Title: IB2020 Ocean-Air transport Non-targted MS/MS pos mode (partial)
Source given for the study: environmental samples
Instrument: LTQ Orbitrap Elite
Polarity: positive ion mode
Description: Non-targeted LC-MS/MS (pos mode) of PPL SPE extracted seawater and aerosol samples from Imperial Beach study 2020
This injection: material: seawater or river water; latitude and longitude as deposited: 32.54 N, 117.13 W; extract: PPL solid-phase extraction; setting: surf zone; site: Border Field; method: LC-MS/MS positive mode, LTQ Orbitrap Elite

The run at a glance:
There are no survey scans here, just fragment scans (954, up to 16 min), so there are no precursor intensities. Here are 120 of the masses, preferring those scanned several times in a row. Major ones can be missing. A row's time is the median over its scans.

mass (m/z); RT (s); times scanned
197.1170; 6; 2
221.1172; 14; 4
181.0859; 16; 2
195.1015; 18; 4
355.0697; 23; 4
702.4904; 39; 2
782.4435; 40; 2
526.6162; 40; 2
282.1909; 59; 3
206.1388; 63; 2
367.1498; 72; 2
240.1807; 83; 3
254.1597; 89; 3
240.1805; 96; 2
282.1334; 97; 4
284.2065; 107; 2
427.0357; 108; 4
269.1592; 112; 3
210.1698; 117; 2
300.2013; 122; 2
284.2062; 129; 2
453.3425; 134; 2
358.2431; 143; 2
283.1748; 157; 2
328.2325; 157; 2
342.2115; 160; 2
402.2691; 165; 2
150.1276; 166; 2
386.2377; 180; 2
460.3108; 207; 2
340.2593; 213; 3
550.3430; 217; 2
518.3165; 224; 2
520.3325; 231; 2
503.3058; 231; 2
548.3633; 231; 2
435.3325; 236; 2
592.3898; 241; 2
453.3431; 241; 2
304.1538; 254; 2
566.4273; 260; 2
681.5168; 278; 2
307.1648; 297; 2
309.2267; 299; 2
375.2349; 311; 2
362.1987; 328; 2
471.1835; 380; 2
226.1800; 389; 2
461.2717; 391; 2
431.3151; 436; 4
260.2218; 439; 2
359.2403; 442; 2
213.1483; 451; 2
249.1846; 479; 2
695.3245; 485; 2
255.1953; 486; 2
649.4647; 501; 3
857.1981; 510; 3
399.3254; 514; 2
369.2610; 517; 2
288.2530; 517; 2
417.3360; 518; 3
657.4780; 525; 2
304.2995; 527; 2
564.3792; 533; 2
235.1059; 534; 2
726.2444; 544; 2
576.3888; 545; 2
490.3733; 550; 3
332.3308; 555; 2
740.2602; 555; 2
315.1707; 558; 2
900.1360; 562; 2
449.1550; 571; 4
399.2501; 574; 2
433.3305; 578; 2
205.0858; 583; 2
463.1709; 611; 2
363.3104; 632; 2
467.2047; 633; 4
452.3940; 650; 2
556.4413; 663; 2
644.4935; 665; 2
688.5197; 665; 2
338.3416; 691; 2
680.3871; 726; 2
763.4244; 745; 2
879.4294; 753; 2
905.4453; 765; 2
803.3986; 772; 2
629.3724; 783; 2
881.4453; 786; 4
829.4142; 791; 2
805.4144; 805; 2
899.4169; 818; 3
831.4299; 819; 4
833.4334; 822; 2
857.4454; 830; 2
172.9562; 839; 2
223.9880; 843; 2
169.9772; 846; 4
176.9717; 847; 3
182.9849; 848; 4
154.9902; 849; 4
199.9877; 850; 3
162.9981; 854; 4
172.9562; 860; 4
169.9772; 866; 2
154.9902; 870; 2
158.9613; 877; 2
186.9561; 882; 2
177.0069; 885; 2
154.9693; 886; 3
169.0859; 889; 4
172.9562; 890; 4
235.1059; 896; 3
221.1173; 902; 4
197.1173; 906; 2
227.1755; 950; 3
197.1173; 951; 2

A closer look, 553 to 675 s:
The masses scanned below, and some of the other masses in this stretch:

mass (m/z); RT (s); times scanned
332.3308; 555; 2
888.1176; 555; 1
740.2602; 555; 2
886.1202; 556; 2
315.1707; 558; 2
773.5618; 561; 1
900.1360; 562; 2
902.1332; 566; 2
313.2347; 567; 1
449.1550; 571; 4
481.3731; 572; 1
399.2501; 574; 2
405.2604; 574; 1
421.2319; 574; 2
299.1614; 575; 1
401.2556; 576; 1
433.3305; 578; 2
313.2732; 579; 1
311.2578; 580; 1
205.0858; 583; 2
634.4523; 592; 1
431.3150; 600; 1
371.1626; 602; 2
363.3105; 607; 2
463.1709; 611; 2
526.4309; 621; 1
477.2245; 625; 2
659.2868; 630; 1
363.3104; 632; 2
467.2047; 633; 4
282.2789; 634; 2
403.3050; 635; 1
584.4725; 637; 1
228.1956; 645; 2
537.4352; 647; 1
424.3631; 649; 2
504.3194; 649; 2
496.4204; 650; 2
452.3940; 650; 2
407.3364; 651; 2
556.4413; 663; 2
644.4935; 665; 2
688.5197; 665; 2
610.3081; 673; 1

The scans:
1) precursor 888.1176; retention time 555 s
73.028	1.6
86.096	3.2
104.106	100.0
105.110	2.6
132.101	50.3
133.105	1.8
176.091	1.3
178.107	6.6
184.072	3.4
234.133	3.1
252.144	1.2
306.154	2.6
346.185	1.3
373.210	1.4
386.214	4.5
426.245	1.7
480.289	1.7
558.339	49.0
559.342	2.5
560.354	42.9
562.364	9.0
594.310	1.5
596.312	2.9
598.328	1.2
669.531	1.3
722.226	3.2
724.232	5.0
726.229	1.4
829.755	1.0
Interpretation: Small ions: 132.101 C6H14NO2+, 104.106 C5H14NO+.

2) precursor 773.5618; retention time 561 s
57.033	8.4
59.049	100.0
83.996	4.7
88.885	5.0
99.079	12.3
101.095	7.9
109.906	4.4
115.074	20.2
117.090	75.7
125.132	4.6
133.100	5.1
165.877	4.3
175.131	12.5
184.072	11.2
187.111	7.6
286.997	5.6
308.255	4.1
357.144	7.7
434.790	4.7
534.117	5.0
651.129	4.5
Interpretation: [M+H]+ of C39H80O14, probably CC(O)COC(C)COC(C)COC(C)COC(C)COC(C)COC(C)COC(C)COC(C)COC(C)COC(C)COC(C)COC(C)CO. Confidence 0.73.
Candidates for C39H80O14 [M+H]+, with the chance of each:
- CC(O)COC(C)COC(C)COC(C)COC(C)COC(C)COC(C)COC(C)COC(C)COC(C)COC(C)COC(C)COC(C)CO (73%)
- something else (27%)
Fragment ions:
- 57.033 C3H5O+
- 59.049 C3H7O+
- 99.079 C6H11O+
- 101.095 C6H13O+
- 115.074 C6H11O2+
- 117.090 C6H13O2+
- 125.132 C9H17+
- 133.100 C10H13+
- 175.131 C9H19O3+
- 187.111 C13H15O+

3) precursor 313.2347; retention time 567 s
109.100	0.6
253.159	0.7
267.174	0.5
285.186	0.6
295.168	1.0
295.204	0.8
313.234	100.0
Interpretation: Best ion formula, uncertain: C16H34NaO4+. This ion alone may not settle the call.

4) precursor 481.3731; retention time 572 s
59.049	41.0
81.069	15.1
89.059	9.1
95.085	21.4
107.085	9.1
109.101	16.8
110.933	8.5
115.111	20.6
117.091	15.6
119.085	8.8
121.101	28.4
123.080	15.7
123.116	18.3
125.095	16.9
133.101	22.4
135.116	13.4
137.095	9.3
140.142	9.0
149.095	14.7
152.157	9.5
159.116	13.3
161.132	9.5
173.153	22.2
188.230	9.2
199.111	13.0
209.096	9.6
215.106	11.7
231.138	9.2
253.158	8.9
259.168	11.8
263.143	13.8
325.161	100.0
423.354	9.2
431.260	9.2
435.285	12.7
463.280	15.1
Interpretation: Ion C25H53O8+, likely [M+H]+ of C25H52O8; structure open. Confidence 0.75. Likely class: Organooxygen compounds. A better scan would help confirm this.
Fragment ions:
- 59.049 C3H7O+
- 81.069 C6H9+
- 89.059 C4H9O2+
- 95.085 C7H11+
- 107.085 C8H11+
- 109.101 C8H13+
- 115.111 C7H15O+
- 117.091 C6H13O2+
- 119.085 C9H11+
- 121.101 C9H13+
- 123.080 C8H11O+
- 123.116 C9H15+
- 125.095 C8H13O+
- 133.101 C10H13+
- 135.116 C10H15+
- 137.095 C9H13O+
- 149.095 C10H13O+
- 159.116 C12H15+
- 161.132 C12H17+
- 173.153 C10H21O2+
- 199.111 C14H15O+
- 259.168 C17H23O2+

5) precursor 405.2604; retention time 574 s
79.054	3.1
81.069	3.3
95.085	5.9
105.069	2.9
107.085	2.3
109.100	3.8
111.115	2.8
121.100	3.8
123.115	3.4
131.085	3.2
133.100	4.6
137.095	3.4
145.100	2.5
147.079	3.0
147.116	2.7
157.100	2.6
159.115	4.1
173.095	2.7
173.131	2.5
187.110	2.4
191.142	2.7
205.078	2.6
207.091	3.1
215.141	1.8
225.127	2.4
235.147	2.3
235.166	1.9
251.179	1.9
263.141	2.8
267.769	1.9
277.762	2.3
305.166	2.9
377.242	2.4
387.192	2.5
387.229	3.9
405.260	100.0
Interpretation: Best ion formula, uncertain: C22H38NaO5+. Confidence 0.66.
Fragment ions:
- 79.054 C6H7+
- 81.069 C6H9+
- 95.085 C7H11+
- 105.069 C8H9+
- 107.085 C8H11+
- 109.100 C8H13+
- 111.115 C8H15+
- 121.100 C9H13+
- 123.115 C9H15+
- 131.085 C10H11+
- 133.100 C10H13+
- 137.095 C9H13O+
- 145.100 C11H13+
- 147.079 C10H11O+
- 147.116 C11H15+
- 157.100 C12H13+
- 159.115 C12H15+
- 173.095 C12H13O+
- 173.131 C13H17+
- 187.110 C13H15O+
- 191.142 C13H19O+
- 215.141 C15H19O+
- 235.166 C13H24NaO2+
- 405.260 C22H38NaO5+ (precursor)

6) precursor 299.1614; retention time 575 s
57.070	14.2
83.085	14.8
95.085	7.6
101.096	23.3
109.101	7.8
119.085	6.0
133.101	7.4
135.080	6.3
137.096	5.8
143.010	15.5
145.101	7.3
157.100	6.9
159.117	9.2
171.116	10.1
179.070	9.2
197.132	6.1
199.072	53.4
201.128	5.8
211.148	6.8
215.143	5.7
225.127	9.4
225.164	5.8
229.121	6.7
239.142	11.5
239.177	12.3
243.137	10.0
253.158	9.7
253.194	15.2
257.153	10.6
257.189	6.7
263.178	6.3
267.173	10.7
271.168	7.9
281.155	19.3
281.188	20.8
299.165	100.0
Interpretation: Ion formula C12H28O6P+; adduct and structure open. A better scan would help confirm this.

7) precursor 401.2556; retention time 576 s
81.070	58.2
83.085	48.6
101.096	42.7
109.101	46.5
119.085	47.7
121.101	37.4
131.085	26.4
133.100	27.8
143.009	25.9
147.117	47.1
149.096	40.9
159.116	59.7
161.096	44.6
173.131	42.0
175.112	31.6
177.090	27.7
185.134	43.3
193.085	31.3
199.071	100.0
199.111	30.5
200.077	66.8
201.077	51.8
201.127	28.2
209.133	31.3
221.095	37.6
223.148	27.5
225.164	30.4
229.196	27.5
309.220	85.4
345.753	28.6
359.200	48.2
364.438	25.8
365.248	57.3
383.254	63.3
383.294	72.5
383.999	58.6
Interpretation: Small ions: 173.131 C13H17+, 159.116 C12H15+, 147.117 C11H15+, 133.100 C10H13+, 131.085 C10H11+, 121.101 C9H13+, 119.085 C9H11+, 109.101 C8H13+, 101.096 C6H13O+, 83.085 C6H11+, 81.070 C6H9+.

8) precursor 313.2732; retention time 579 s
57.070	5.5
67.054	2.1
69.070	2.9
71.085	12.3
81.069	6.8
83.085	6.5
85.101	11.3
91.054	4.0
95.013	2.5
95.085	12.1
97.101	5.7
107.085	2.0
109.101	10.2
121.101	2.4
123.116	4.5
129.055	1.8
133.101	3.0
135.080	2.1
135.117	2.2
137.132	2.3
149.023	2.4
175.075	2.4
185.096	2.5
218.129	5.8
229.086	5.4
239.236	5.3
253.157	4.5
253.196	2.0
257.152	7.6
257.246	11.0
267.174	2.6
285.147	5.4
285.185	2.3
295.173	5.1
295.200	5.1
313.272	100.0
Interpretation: A weak lead: MG 16:0, C19H38O4, [M+H-H2O]+. Confidence 0.60.
Fragment ions:
- 57.070 C4H9+
- 67.054 C5H7+
- 69.070 C5H9+
- 71.085 C5H11+
- 81.069 C6H9+
- 83.085 C6H11+
- 85.101 C6H13+
- 91.054 C7H7+
- 95.085 C7H11+
- 97.101 C7H13+
- 107.085 C8H11+
- 109.101 C8H13+
- 121.101 C9H13+
- 123.116 C9H15+
- 129.055 C6H9O3+
- 133.101 C10H13+
- 135.080 C9H11O+
- 137.132 C10H17+
- 239.236 C16H31O+ loss of C3H6O2
- 257.246 C16H33O2+ loss of C3H4O
- 313.272 C19H37O3+ (precursor)

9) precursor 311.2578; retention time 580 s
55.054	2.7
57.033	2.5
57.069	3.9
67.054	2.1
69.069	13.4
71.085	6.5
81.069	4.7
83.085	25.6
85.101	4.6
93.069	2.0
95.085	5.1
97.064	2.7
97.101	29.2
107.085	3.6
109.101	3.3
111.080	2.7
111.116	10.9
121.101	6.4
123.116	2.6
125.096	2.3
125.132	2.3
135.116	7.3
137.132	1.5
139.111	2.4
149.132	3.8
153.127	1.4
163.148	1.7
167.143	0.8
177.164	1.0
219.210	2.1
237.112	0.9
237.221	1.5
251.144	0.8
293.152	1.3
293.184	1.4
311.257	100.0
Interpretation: Ion C19H35O3+, likely [M+H-H2O]+ of C19H36O4; structure open. Confidence 0.87. Likely class: Glycerolipids.
Fragment ions:
- 55.054 C4H7+
- 57.033 C3H5O+
- 57.069 C4H9+
- 67.054 C5H7+
- 69.069 C5H9+
- 71.085 C5H11+
- 81.069 C6H9+
- 83.085 C6H11+
- 85.101 C6H13+
- 93.069 C7H9+
- 95.085 C7H11+
- 97.064 C6H9O+
- 97.101 C7H13+
- 107.085 C8H11+
- 109.101 C8H13+
- 111.080 C7H11O+
- 111.116 C8H15+
- 121.101 C9H13+
- 123.116 C9H15+
- 125.096 C8H13O+
- 125.132 C9H17+
- 135.116 C10H15+
- 137.132 C10H17+
- 139.111 C9H15O+
- 149.132 C11H17+
- 153.127 C10H17O+
- 163.148 C12H19+
- 219.210 C16H27+ loss of C3H8O3
- 237.221 C16H29O+ loss of C3H6O2
- 311.257 C19H35O3+ (precursor)

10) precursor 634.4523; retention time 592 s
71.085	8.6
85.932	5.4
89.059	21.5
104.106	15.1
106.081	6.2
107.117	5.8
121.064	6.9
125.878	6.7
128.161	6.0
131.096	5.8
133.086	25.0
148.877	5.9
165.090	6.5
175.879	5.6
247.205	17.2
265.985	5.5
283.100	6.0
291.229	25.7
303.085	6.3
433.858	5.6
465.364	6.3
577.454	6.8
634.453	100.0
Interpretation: Ion formula C33H64NO10+; adduct and structure open. Confidence 1.00.
Fragment ions:
- 71.085 C5H11+
- 89.059 C4H9O2+
- 121.064 C8H9O+
- 133.086 C6H13O3+
- 165.090 C10H13O2+
- 247.205 C17H27O+
- 283.100 C10H19O9+
- 634.453 C33H64NO10+ (precursor)

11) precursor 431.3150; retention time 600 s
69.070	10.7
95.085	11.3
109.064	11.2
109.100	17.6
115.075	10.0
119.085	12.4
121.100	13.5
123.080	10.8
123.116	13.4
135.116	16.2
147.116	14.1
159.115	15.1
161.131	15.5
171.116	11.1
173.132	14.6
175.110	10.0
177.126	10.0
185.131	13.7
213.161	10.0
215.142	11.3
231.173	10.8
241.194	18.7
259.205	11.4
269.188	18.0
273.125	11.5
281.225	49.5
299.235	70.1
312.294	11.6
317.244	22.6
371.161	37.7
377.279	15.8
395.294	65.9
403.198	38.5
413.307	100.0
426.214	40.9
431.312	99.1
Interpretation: Ion formula C27H43O4+; adduct and structure open. Confidence 1.00.
Fragment ions:
- 69.070 C5H9+
- 95.085 C7H11+
- 109.064 C7H9O+
- 109.100 C8H13+
- 115.075 C6H11O2+
- 119.085 C9H11+
- 121.100 C9H13+
- 123.080 C8H11O+
- 123.116 C9H15+
- 135.116 C10H15+
- 147.116 C11H15+
- 159.115 C12H15+
- 161.131 C12H17+
- 171.116 C13H15+
- 173.132 C13H17+
- 175.110 C12H15O+
- 177.126 C12H17O+
- 185.131 C14H17+
- 215.142 C15H19O+
- 231.173 C16H23O+
- 241.194 C18H25+
- 259.205 C18H27O+
- 269.188 C19H25O+
- 281.225 C21H29+
- 299.235 C21H31O+
- 395.294 C27H39O2+ loss of 2 H2O
- 431.312 C27H43O4+ (precursor)

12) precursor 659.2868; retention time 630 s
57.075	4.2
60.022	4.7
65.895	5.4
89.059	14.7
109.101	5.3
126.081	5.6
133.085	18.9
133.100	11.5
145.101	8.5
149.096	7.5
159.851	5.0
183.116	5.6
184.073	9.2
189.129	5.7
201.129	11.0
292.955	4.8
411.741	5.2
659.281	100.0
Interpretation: Small ions: 149.096 C10H13O+, 145.101 C11H13+, 133.100 C10H13+, 133.085 C6H13O3+, 109.101 C8H13+, 89.059 C4H9O2+.

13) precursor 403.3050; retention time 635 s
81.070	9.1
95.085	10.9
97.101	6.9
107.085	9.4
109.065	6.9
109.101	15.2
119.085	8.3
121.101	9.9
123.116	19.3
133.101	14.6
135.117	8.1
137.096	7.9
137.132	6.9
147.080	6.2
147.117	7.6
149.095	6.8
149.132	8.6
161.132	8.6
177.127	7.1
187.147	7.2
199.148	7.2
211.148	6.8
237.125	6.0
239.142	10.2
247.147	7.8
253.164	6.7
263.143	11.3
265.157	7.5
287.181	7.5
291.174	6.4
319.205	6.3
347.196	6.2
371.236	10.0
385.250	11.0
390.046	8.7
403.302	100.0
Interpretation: Best ion formula, uncertain: C22H43O6+. Confidence 0.80.
Fragment ions:
- 81.070 C6H9+
- 95.085 C7H11+
- 97.101 C7H13+
- 107.085 C8H11+
- 109.065 C7H9O+
- 109.101 C8H13+
- 119.085 C9H11+
- 121.101 C9H13+
- 123.116 C9H15+
- 133.101 C10H13+
- 135.117 C10H15+
- 137.096 C9H13O+
- 137.132 C10H17+
- 147.080 C10H11O+
- 149.095 C10H13O+
- 149.132 C11H17+
- 161.132 C12H17+
- 177.127 C12H17O+
- 187.147 C14H19+
- 199.148 C15H19+
- 211.148 C16H19+
- 253.164 C11H25O6+
- 403.302 C22H43O6+ (precursor)

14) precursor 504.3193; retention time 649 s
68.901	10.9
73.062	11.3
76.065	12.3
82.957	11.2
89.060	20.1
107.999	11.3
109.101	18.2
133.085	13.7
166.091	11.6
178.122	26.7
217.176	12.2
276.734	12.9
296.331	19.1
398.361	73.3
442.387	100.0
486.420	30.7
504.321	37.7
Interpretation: Reads as siloxane background ion. A better scan would help confirm this. Confidence 0.93.

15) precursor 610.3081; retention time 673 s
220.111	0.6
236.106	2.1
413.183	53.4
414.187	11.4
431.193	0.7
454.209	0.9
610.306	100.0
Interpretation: Best ion formula, uncertain: C31H45N3NaO8+. This ion alone may not settle the call.

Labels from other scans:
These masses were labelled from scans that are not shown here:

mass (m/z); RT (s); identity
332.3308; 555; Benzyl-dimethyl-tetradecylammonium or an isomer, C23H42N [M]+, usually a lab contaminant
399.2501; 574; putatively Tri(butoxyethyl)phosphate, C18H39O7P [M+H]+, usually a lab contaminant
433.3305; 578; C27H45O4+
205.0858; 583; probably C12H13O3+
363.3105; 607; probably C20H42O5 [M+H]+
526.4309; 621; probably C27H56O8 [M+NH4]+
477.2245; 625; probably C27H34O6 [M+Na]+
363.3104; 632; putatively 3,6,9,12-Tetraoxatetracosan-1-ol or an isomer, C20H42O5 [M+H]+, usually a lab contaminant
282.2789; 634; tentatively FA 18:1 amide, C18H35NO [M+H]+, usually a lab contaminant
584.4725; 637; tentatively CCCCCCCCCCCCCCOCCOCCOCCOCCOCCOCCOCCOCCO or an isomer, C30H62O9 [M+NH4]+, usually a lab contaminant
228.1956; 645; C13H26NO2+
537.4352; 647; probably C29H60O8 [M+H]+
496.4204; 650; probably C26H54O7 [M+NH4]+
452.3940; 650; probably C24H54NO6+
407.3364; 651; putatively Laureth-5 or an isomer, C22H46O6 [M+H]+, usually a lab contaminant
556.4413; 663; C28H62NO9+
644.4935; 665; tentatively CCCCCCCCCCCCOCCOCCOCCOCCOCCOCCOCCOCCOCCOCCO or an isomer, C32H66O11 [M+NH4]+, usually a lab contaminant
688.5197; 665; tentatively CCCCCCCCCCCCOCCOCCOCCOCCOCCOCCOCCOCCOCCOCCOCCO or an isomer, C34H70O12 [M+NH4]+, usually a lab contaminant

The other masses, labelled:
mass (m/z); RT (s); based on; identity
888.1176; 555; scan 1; unlabelled
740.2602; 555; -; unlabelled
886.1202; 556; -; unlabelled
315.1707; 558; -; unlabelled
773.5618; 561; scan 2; likely CC(O)COC(C)COC(C)COC(C)COC(C)COC(C)COC(C)COC(C)COC(C)COC(C)COC(C)COC(C)COC(C)CO, C39H80O14 [M+H]+, usually a lab contaminant
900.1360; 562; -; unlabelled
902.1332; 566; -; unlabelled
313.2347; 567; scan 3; tentatively C16H34NaO4+
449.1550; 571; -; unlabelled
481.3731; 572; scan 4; probably C25H52O8 [M+H]+
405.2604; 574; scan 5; tentatively C22H38NaO5+
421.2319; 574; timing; probably [M+Na]+ of the molecule that gives 399.2501 (putatively Tri(butoxyethyl)phosphate), usually a lab contaminant
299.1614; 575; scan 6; probably C12H28O6P+
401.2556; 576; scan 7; unlabelled
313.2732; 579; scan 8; tentatively MG 16:0, C19H38O4 [M+H-H2O]+
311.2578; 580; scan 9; probably C19H36O4 [M+H-H2O]+
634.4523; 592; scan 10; C33H64NO10+
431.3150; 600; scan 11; C27H43O4+
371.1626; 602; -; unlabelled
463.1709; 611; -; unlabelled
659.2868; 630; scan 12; unlabelled
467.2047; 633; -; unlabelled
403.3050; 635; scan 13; tentatively C22H43O6+
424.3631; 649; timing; probably [M+NH4]+ of the molecule that gives 407.3364 (putatively Laureth-5 or an isomer), usually a lab contaminant
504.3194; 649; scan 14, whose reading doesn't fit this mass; unlabelled
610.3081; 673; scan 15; tentatively C31H45N3NaO8+

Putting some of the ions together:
- At 574 s, 2 masses probably come from one molecule, putatively Tri(butoxyethyl)phosphate (C18H39O7P), usually a lab contaminant: 399.2501 [M+H]+ and 421.2319 [M+Na]+.
- At 651 s, 2 masses probably come from one molecule, putatively Laureth-5 or an isomer (C22H46O6), usually a lab contaminant: 407.3364 [M+H]+ and 424.3631 [M+NH4]+.